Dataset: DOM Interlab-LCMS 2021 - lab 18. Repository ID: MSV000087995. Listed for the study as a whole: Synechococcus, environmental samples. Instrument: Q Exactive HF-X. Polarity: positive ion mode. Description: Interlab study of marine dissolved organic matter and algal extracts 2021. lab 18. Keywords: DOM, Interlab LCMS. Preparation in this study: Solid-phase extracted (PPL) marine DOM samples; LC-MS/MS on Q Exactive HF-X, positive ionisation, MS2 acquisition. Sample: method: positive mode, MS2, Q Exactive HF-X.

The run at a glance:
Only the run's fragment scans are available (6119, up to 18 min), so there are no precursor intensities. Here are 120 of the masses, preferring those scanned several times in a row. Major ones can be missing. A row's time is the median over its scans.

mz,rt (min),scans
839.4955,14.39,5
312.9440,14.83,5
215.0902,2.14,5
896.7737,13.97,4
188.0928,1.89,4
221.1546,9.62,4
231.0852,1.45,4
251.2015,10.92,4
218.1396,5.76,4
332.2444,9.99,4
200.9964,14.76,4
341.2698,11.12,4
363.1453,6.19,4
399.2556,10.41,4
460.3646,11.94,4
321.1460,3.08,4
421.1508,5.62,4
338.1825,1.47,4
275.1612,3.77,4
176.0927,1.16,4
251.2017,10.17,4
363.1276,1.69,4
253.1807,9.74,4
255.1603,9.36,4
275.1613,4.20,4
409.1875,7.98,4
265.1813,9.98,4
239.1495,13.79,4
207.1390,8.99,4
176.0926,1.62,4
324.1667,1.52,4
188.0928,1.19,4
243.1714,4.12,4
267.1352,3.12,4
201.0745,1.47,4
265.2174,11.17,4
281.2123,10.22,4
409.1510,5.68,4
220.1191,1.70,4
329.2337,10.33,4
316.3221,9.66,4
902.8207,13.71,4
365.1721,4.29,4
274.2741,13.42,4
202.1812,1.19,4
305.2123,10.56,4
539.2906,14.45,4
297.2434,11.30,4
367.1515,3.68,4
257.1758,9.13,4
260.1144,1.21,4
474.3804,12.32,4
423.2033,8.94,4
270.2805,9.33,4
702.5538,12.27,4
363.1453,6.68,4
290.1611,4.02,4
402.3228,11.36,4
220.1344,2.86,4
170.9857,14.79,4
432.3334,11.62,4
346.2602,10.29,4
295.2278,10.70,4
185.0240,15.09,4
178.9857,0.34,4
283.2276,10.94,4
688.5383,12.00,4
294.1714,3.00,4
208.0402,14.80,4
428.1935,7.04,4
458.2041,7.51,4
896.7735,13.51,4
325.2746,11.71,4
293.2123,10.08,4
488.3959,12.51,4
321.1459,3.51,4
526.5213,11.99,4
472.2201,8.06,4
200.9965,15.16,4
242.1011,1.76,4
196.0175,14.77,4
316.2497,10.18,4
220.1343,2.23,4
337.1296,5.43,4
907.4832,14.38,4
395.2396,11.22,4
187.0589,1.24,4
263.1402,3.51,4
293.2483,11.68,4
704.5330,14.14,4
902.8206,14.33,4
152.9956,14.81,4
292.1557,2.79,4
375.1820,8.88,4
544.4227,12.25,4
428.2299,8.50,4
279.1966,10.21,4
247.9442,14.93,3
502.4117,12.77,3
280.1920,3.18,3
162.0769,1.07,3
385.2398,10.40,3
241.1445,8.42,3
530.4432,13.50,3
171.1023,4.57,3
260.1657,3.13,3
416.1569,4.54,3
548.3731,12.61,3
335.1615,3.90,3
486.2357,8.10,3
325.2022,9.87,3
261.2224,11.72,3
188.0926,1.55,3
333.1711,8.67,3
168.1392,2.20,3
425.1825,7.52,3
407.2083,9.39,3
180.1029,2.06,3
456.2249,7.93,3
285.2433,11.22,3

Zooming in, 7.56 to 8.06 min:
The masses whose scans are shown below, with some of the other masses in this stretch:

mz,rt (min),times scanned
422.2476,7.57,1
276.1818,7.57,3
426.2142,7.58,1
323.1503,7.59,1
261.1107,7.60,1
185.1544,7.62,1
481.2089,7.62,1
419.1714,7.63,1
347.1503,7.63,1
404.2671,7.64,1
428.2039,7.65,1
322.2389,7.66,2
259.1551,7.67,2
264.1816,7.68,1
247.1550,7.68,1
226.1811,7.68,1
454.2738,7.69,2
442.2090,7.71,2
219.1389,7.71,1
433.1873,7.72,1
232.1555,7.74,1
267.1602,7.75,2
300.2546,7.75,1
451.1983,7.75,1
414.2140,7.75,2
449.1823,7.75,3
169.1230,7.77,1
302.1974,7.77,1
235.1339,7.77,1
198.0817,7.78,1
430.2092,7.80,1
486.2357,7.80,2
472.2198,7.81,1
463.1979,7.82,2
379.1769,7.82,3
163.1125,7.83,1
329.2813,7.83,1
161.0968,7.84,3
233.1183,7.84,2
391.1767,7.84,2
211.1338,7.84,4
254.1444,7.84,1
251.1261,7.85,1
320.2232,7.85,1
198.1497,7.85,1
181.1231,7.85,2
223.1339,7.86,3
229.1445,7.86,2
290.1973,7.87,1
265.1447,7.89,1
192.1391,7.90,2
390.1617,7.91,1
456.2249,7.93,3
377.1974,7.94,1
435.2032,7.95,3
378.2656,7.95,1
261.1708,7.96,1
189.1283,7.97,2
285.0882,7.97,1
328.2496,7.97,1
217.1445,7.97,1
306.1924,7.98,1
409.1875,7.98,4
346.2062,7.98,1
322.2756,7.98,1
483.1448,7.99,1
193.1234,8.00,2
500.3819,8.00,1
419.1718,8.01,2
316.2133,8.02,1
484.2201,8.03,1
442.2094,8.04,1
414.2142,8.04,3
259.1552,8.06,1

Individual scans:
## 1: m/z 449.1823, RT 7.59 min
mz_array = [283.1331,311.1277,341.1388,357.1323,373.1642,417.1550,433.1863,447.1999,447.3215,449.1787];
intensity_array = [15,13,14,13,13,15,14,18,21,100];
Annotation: Best ion formula, uncertain: C23H29O9+. Confidence 0.85.
Peak formulas, by exact mass: 449.1787 precursor | 417.1550 C22H25O8+ | 373.1642 C21H25O6+ | 357.1323 C20H21O6+ | 341.1388 C20H21O5+ | 311.1277 C19H19O4+ | 283.1331 C18H19O3+

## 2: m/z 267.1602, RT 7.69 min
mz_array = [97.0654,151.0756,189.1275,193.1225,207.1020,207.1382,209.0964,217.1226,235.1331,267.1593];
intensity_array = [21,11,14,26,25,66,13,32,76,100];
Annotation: Likely formula C15H22O4 ([M+H]+, ion C15H23O4+). Confidence 0.93.
Peak formulas, by exact mass: 267.1593 precursor | 235.1331 C14H19O3+ | 217.1226 C14H17O2+ | 207.1382 C13H19O2+ | 207.1020 C12H15O3+ | 193.1225 C12H17O2+ | 189.1275 C13H17O+ | 151.0756 C9H11O2+ | 97.0654 C6H9O+

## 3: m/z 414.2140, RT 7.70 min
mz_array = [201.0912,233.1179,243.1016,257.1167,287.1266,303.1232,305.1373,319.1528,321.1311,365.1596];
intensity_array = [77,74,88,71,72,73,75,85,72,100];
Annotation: Best ion formula, uncertain: C20H32NO8+. A better scan would help confirm this. Confidence 0.79.
Peak formulas, by exact mass: 365.1596 C19H25O7+ | 303.1232 C17H19O5+ | 233.1179 C14H17O3+ | 201.0912 C13H13O2+

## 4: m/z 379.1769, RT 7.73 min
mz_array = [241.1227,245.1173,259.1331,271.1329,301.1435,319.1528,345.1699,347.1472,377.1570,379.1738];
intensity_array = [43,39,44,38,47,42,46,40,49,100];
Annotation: Likely formula C20H26O7 ([M+H]+, ion C20H27O7+). Confidence 0.96.
Peak formulas, by exact mass: 379.1738 precursor | 301.1435 C18H21O4+ | 271.1329 C17H19O3+ | 259.1331 C16H19O3+ | 245.1173 C15H17O3+ | 241.1227 C16H17O2+

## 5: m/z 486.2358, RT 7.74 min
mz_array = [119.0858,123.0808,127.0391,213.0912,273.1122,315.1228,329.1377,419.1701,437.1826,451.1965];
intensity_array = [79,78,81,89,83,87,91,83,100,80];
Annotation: Best ion formula, uncertain: C23H36NO10+. Confidence 0.57.
Peak formulas, by exact mass: 451.1965 C23H31O9+ | 437.1826 C22H29O9+ | 419.1701 C22H27O8+ | 213.0912 C14H13O2+ | 127.0391 C6H7O3+ | 123.0808 C8H11O+ | 119.0858 C9H11+

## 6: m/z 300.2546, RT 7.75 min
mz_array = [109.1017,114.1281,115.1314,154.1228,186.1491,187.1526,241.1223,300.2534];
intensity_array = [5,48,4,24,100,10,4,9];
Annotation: Best ion formula, uncertain: C17H34NO3+. Confidence 0.86.
Peak formulas, by exact mass: 300.2534 precursor | 186.1491 C10H20NO2+ | 154.1228 C9H16NO+ | 114.1281 C7H16N+ | 109.1017 C8H13+

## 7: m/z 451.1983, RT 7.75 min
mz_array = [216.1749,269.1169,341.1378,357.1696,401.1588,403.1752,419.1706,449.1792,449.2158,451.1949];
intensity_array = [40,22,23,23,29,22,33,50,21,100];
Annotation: Best ion formula, uncertain: C23H31O9+. Confidence 0.80.
Peak formulas, by exact mass: 451.1949 precursor | 419.1706 C22H27O8+ | 403.1752 C22H27O7+ | 401.1588 C22H25O7+ | 357.1696 C21H25O5+ | 341.1378 C20H21O5+ | 269.1169 C17H17O3+

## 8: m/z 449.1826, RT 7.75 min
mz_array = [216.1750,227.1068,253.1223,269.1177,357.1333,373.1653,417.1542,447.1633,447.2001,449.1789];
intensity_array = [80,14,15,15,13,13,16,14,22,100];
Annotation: Best ion formula, uncertain: C23H29O9+. Confidence 0.82.
Peak formulas, by exact mass: 449.1789 precursor | 417.1542 C22H25O8+ | 373.1653 C21H25O6+ | 357.1333 C20H21O6+ | 269.1177 C17H17O3+ | 253.1223 C17H17O2+ | 227.1068 C15H15O2+

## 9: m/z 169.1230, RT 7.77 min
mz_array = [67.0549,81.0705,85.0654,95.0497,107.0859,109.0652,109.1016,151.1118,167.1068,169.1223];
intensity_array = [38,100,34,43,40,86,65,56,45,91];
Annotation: Ion formula C10H17O2+; adduct and structure open. Confidence 1.00.
Peak formulas, by exact mass: 169.1223 precursor | 151.1118 C10H15O+ | 109.1016 C8H13+ | 109.0652 C7H9O+ | 107.0859 C8H11+ | 95.0497 C6H7O+ | 85.0654 C5H9O+ | 81.0705 C6H9+ | 67.0549 C5H7+

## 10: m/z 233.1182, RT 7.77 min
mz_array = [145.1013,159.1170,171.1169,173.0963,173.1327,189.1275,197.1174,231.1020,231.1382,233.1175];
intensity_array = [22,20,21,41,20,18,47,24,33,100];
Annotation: Ion formula C14H17O3+; adduct and structure open. Confidence 1.00.
Peak formulas, by exact mass: 233.1175 precursor | 189.1275 C13H17O+ | 173.0963 C12H13O+ | 171.1169 C13H15+ | 159.1170 C12H15+ | 145.1013 C11H13+

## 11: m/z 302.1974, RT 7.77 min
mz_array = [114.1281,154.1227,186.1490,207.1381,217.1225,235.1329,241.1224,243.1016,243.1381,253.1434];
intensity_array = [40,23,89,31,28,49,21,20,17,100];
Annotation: Ion formula C15H28NO5+; adduct and structure open. Confidence 1.00.
Peak formulas, by exact mass: 253.1434 C14H21O4+ | 235.1329 C14H19O3+ | 217.1225 C14H17O2+ | 207.1381 C13H19O2+ | 186.1490 C10H20NO2+ | 154.1227 C9H16NO+

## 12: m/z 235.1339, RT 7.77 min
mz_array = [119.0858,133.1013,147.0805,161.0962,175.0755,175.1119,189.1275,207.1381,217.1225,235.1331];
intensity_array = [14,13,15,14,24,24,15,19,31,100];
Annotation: Ion formula C14H19O3+; adduct and structure open. Confidence 1.00.
Peak formulas, by exact mass: 235.1331 precursor | 217.1225 C14H17O2+ | 207.1381 C13H19O2+ | 189.1275 C13H17O+ | 175.1119 C12H15O+ | 175.0755 C11H11O2+ | 161.0962 C11H13O+ | 147.0805 C10H11O+ | 133.1013 C10H13+ | 119.0858 C9H11+

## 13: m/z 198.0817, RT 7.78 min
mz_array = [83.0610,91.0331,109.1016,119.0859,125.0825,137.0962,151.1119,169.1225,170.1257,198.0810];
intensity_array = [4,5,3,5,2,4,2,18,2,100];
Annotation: Best ion formula, uncertain: C7H12N5S+. The call may need more than this one scan.

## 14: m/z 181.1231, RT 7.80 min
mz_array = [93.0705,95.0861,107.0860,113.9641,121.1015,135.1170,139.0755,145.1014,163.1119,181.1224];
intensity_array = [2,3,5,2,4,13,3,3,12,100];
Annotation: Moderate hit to Dihydroactinidiolide, CC1(C)CCCC2(C)OC(=O)C=C12; C11H16O2 as [M+H]+. The formula is firmer than the structure.
Peak formulas, by exact mass: 181.1224 precursor | 163.1119 C11H15O+ | 145.1014 C11H13+ | 139.0755 C8H11O2+ | 135.1170 C10H15+ | 121.1015 C9H13+ | 107.0860 C8H11+ | 95.0861 C7H11+ | 93.0705 C7H9+

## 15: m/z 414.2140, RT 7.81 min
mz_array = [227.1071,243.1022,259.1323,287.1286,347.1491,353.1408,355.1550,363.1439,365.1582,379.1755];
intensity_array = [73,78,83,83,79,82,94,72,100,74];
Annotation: Best ion formula, uncertain: C20H32NO8+. A better scan would help confirm this. Confidence 0.64.
Peak formulas, by exact mass: 379.1755 C20H27O7+ | 347.1491 C19H23O6+ | 287.1286 C17H19O4+ | 227.1071 C15H15O2+

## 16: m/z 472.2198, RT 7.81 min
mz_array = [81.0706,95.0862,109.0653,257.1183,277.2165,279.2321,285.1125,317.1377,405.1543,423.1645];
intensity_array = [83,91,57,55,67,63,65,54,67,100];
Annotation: Best ion formula, uncertain: C22H34NO10+. Confidence 0.54.
Peak formulas, by exact mass: 423.1645 C21H27O9+ | 405.1543 C21H25O8+ | 279.2321 C18H31O2+ | 277.2165 C18H29O2+ | 257.1183 C16H17O3+ | 109.0653 C7H9O+ | 95.0862 C7H11+ | 81.0706 C6H9+

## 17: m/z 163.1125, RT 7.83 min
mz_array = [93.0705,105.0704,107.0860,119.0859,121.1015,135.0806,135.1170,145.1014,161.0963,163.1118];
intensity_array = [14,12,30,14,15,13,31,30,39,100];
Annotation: Ion formula C11H15O+; adduct and structure open. Confidence 1.00.
Peak formulas, by exact mass: 163.1118 precursor | 145.1014 C11H13+ | 135.1170 C10H15+ | 135.0806 C9H11O+ | 121.1015 C9H13+ | 119.0859 C9H11+ | 107.0860 C8H11+ | 105.0704 C8H9+ | 93.0705 C7H9+

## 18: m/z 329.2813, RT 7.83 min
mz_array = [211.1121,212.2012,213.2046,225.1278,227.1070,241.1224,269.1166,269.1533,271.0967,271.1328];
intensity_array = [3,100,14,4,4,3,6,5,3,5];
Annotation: Ion formula C18H37N2O3+; adduct and structure open. Confidence 0.95.
Peak formulas, by exact mass: 212.2012 C13H26NO+

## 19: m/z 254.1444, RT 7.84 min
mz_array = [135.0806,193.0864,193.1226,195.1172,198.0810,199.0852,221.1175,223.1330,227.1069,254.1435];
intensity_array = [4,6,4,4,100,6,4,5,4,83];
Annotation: Likely calcium adduct ion: CaC12H24NO2+. Confidence 0.59.

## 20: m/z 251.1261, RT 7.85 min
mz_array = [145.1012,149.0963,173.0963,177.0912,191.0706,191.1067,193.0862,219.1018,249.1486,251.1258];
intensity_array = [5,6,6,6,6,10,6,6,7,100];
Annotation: Likely formula C12H20O4 ([M+Na]+, ion C12H20NaO4+). Confidence 0.78.
Peak formulas, by exact mass: 251.1258 precursor | 191.1067 C12H15O2+ | 177.0912 C11H13O2+ | 173.0963 C12H13O+ | 149.0963 C10H13O+ | 145.1012 C11H13+

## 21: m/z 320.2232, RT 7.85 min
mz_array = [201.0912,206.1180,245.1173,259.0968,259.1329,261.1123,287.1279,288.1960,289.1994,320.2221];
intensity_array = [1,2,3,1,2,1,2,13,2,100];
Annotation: Ion formula C19H30NO3+; adduct and structure open. Confidence 0.98.
Peak formulas, by exact mass: 320.2221 precursor | 288.1960 C18H26NO2+ | 206.1180 C12H16NO2+

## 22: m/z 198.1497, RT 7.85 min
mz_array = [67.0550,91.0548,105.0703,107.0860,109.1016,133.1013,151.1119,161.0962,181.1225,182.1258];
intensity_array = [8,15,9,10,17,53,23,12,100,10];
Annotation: Ion formula C11H20NO2+; adduct and structure open. Confidence 1.00.
Peak formulas, by exact mass: 181.1225 C11H17O2+ | 151.1119 C10H15O+ | 133.1013 C10H13+ | 109.1016 C8H13+ | 107.0860 C8H11+ | 105.0703 C8H9+ | 91.0548 C7H7+ | 67.0550 C5H7+

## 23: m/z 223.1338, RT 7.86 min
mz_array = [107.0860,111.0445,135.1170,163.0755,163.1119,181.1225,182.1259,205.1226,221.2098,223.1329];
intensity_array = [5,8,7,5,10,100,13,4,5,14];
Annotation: Ion formula C13H19O3+; adduct and structure open. Confidence 1.00.
Peak formulas, by exact mass: 223.1329 precursor | 205.1226 C13H17O2+ | 181.1225 C11H17O2+ | 163.1119 C11H15O+ | 163.0755 C10H11O2+ | 135.1170 C10H15+ | 111.0445 C6H7O2+ | 107.0860 C8H11+

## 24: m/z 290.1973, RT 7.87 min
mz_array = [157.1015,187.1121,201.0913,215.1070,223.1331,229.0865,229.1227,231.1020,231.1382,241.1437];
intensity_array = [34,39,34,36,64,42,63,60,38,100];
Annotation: Likely formula C14H24O5 ([M+NH4]+, ion C14H28NO5+).

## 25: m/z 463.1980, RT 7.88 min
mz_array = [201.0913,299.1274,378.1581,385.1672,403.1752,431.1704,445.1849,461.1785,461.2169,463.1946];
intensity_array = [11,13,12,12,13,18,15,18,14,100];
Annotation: Best ion formula, uncertain: C24H31O9+. Confidence 0.81.
Peak formulas, by exact mass: 463.1946 precursor | 445.1849 C24H29O8+ | 431.1704 C23H27O8+ | 403.1752 C22H27O7+ | 385.1672 C22H25O6+ | 299.1274 C18H19O4+ | 201.0913 C13H13O2+
Chance of each structure for C24H30O9 [M+H]+: COC(=O)C1CC(OC(C)=O)C(=O)C2C1(C)CCC1C(=O)OC(C(O)c3ccco3)CC12C: 0.13 | something else: 0.87

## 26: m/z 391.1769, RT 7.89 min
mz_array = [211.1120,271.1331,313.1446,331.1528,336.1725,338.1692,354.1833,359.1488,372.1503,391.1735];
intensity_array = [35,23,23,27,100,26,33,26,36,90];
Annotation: Likely formula C21H26O7 ([M+H]+, ion C21H27O7+). Confidence 0.92.
Peak formulas, by exact mass: 391.1735 precursor | 359.1488 C20H23O6+ | 313.1446 C19H21O4+ | 271.1331 C17H19O3+ | 211.1120 C15H15O+

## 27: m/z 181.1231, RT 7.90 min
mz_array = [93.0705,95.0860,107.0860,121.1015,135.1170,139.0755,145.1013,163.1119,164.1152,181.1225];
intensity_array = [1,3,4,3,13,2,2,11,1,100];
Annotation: Level 2: Dihydroactinidiolide | C11H16O2 | [M+H]+ | CC1(C)CCCC2(C)OC(=O)C=C12.
Peak formulas, by exact mass: 181.1225 precursor | 163.1119 C11H15O+ | 145.1013 C11H13+ | 139.0755 C8H11O2+ | 135.1170 C10H15+ | 121.1015 C9H13+ | 107.0860 C8H11+ | 95.0860 C7H11+ | 93.0705 C7H9+

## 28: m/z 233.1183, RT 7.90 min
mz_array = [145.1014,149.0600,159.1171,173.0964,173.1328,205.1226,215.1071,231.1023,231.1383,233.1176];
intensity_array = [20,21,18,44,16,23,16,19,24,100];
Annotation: Ion formula C14H17O3+; adduct and structure open. Confidence 1.00.
Peak formulas, by exact mass: 233.1176 precursor | 215.1071 C14H15O2+ | 205.1226 C13H17O2+ | 173.0964 C12H13O+ | 159.1171 C12H15+ | 149.0600 C9H9O2+ | 145.1014 C11H13+

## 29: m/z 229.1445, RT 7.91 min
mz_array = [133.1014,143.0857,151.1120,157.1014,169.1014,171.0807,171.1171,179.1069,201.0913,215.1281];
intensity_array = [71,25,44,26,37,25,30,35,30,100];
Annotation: Comes out with scan 20, and together they fit one molecule, C12H20O4, as [M+Na]+ there and [M+H]+ here. That would make the ion C12H21O4+.
Peak formulas, by exact mass: 215.1281 C11H19O4+ | 179.1069 C11H15O2+ | 157.1014 C12H13+ | 151.1120 C10H15O+ | 143.0857 C11H11+ | 133.1014 C10H13+

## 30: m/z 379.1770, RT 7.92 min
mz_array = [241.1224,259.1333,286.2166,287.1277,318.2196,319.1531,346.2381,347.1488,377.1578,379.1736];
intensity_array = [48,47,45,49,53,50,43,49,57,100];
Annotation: Likely formula C20H26O7 ([M+H]+, ion C20H27O7+). Confidence 0.72.
Peak formulas, by exact mass: 379.1736 precursor | 347.1488 C19H23O6+ | 319.1531 C18H23O5+ | 287.1277 C17H19O4+ | 259.1333 C16H19O3+ | 241.1224 C16H17O2+

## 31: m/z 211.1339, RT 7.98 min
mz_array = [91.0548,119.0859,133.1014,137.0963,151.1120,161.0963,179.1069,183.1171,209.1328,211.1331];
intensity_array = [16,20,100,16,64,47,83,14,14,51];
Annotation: Ion formula C12H19O3+; adduct and structure open. Confidence 1.00.
Peak formulas, by exact mass: 211.1331 precursor | 179.1069 C11H15O2+ | 161.0963 C11H13O+ | 151.1120 C10H15O+ | 137.0963 C9H13O+ | 133.1014 C10H13+ | 119.0859 C9H11+ | 91.0548 C7H7+

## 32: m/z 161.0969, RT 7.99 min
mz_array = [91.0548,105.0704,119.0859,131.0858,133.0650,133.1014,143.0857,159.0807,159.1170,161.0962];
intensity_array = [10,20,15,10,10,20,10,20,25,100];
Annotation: Ion formula C11H13O+; adduct and structure open. Confidence 1.00.
Peak formulas, by exact mass: 161.0962 precursor | 143.0857 C11H11+ | 133.1014 C10H13+ | 133.0650 C9H9O+ | 131.0858 C10H11+ | 119.0859 C9H11+ | 105.0704 C8H9+ | 91.0548 C7H7+

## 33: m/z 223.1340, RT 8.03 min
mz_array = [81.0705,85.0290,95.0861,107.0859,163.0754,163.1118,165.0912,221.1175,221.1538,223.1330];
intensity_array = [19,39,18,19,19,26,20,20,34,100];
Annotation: Ion formula C13H19O3+; adduct and structure open. Confidence 1.00.
Peak formulas, by exact mass: 223.1330 precursor | 165.0912 C10H13O2+ | 163.1118 C11H15O+ | 163.0754 C10H11O2+ | 107.0859 C8H11+ | 95.0861 C7H11+ | 85.0290 C4H5O2+ | 81.0705 C6H9+

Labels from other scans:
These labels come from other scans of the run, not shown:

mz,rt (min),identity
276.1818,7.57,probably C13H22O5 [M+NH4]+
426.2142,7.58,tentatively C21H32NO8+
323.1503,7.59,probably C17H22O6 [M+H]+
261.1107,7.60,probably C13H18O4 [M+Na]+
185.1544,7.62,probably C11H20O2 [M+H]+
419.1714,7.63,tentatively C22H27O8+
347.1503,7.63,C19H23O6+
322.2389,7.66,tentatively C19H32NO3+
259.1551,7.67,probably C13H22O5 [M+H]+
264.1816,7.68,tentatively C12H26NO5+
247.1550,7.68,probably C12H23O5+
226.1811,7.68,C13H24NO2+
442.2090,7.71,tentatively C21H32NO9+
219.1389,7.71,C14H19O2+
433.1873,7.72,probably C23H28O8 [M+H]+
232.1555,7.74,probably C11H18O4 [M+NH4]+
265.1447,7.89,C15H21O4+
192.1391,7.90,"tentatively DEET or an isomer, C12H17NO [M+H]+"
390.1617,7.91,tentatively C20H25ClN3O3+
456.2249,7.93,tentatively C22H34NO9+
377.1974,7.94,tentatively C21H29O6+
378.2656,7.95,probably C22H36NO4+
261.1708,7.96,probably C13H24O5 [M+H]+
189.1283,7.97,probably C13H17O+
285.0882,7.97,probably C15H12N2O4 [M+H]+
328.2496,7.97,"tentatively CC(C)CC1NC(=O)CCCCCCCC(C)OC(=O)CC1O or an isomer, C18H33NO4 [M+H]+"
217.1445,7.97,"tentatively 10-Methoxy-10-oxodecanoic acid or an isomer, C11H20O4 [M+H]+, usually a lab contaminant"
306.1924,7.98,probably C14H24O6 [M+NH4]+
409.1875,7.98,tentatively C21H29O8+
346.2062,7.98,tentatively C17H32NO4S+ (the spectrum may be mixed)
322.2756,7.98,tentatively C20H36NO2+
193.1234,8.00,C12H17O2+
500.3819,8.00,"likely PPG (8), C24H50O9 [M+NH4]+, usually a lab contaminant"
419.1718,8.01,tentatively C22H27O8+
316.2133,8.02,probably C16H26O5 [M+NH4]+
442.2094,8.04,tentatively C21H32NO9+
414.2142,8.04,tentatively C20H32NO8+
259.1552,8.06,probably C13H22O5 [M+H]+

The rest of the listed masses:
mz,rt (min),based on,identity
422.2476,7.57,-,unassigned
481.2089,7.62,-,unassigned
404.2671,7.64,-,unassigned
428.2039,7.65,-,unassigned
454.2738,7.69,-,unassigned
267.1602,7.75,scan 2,probably C15H22O4 [M+H]+
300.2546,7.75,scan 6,tentatively C17H34NO3+
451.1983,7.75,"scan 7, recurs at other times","tentatively C23H31O9+ (perhaps background, or a peak's tail)"
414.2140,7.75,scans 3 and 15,tentatively C20H32NO8+
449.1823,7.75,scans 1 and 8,tentatively C23H29O9+
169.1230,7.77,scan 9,C10H17O2+
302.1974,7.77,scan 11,C15H28NO5+
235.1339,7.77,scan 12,C14H19O3+
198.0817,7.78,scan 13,tentatively C7H12N5S+
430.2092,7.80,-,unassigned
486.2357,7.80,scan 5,tentatively C23H36NO10+
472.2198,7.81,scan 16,tentatively C22H34NO10+
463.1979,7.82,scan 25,tentatively C24H31O9+
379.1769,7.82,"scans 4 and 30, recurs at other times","probably C20H26O7 [M+H]+ (perhaps background, or a peak's tail)"
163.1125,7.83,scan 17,C11H15O+
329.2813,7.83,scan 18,C18H37N2O3+
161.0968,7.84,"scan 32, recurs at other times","C11H13O+ (perhaps background, or a peak's tail)"
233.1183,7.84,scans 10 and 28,C14H17O3+
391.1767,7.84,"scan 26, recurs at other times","probably C21H26O7 [M+H]+ (perhaps background, or a peak's tail)"
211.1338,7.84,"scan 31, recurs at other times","C12H19O3+ (perhaps background, or a peak's tail)"
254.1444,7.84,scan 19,probably a calcium adduct ion
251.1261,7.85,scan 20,probably C12H20O4 [M+Na]+
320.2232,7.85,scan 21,C19H30NO3+
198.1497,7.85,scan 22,C11H20NO2+
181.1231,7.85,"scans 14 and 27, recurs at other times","putatively Dihydroactinidiolide, C11H16O2 [M+H]+ (perhaps background, or a peak's tail)"
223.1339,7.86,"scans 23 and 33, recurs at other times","C13H19O3+ (perhaps background, or a peak's tail)"
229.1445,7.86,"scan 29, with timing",probably [M+H]+ of the molecule that gives 251.1261 (C12H20O4)
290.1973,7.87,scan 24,probably C14H24O5 [M+NH4]+
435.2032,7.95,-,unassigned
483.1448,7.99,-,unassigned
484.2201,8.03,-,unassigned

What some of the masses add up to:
- At 7.85 min, 2 masses probably come from one molecule, C12H20O4: 251.1261 [M+Na]+ and 229.1445 [M+H]+.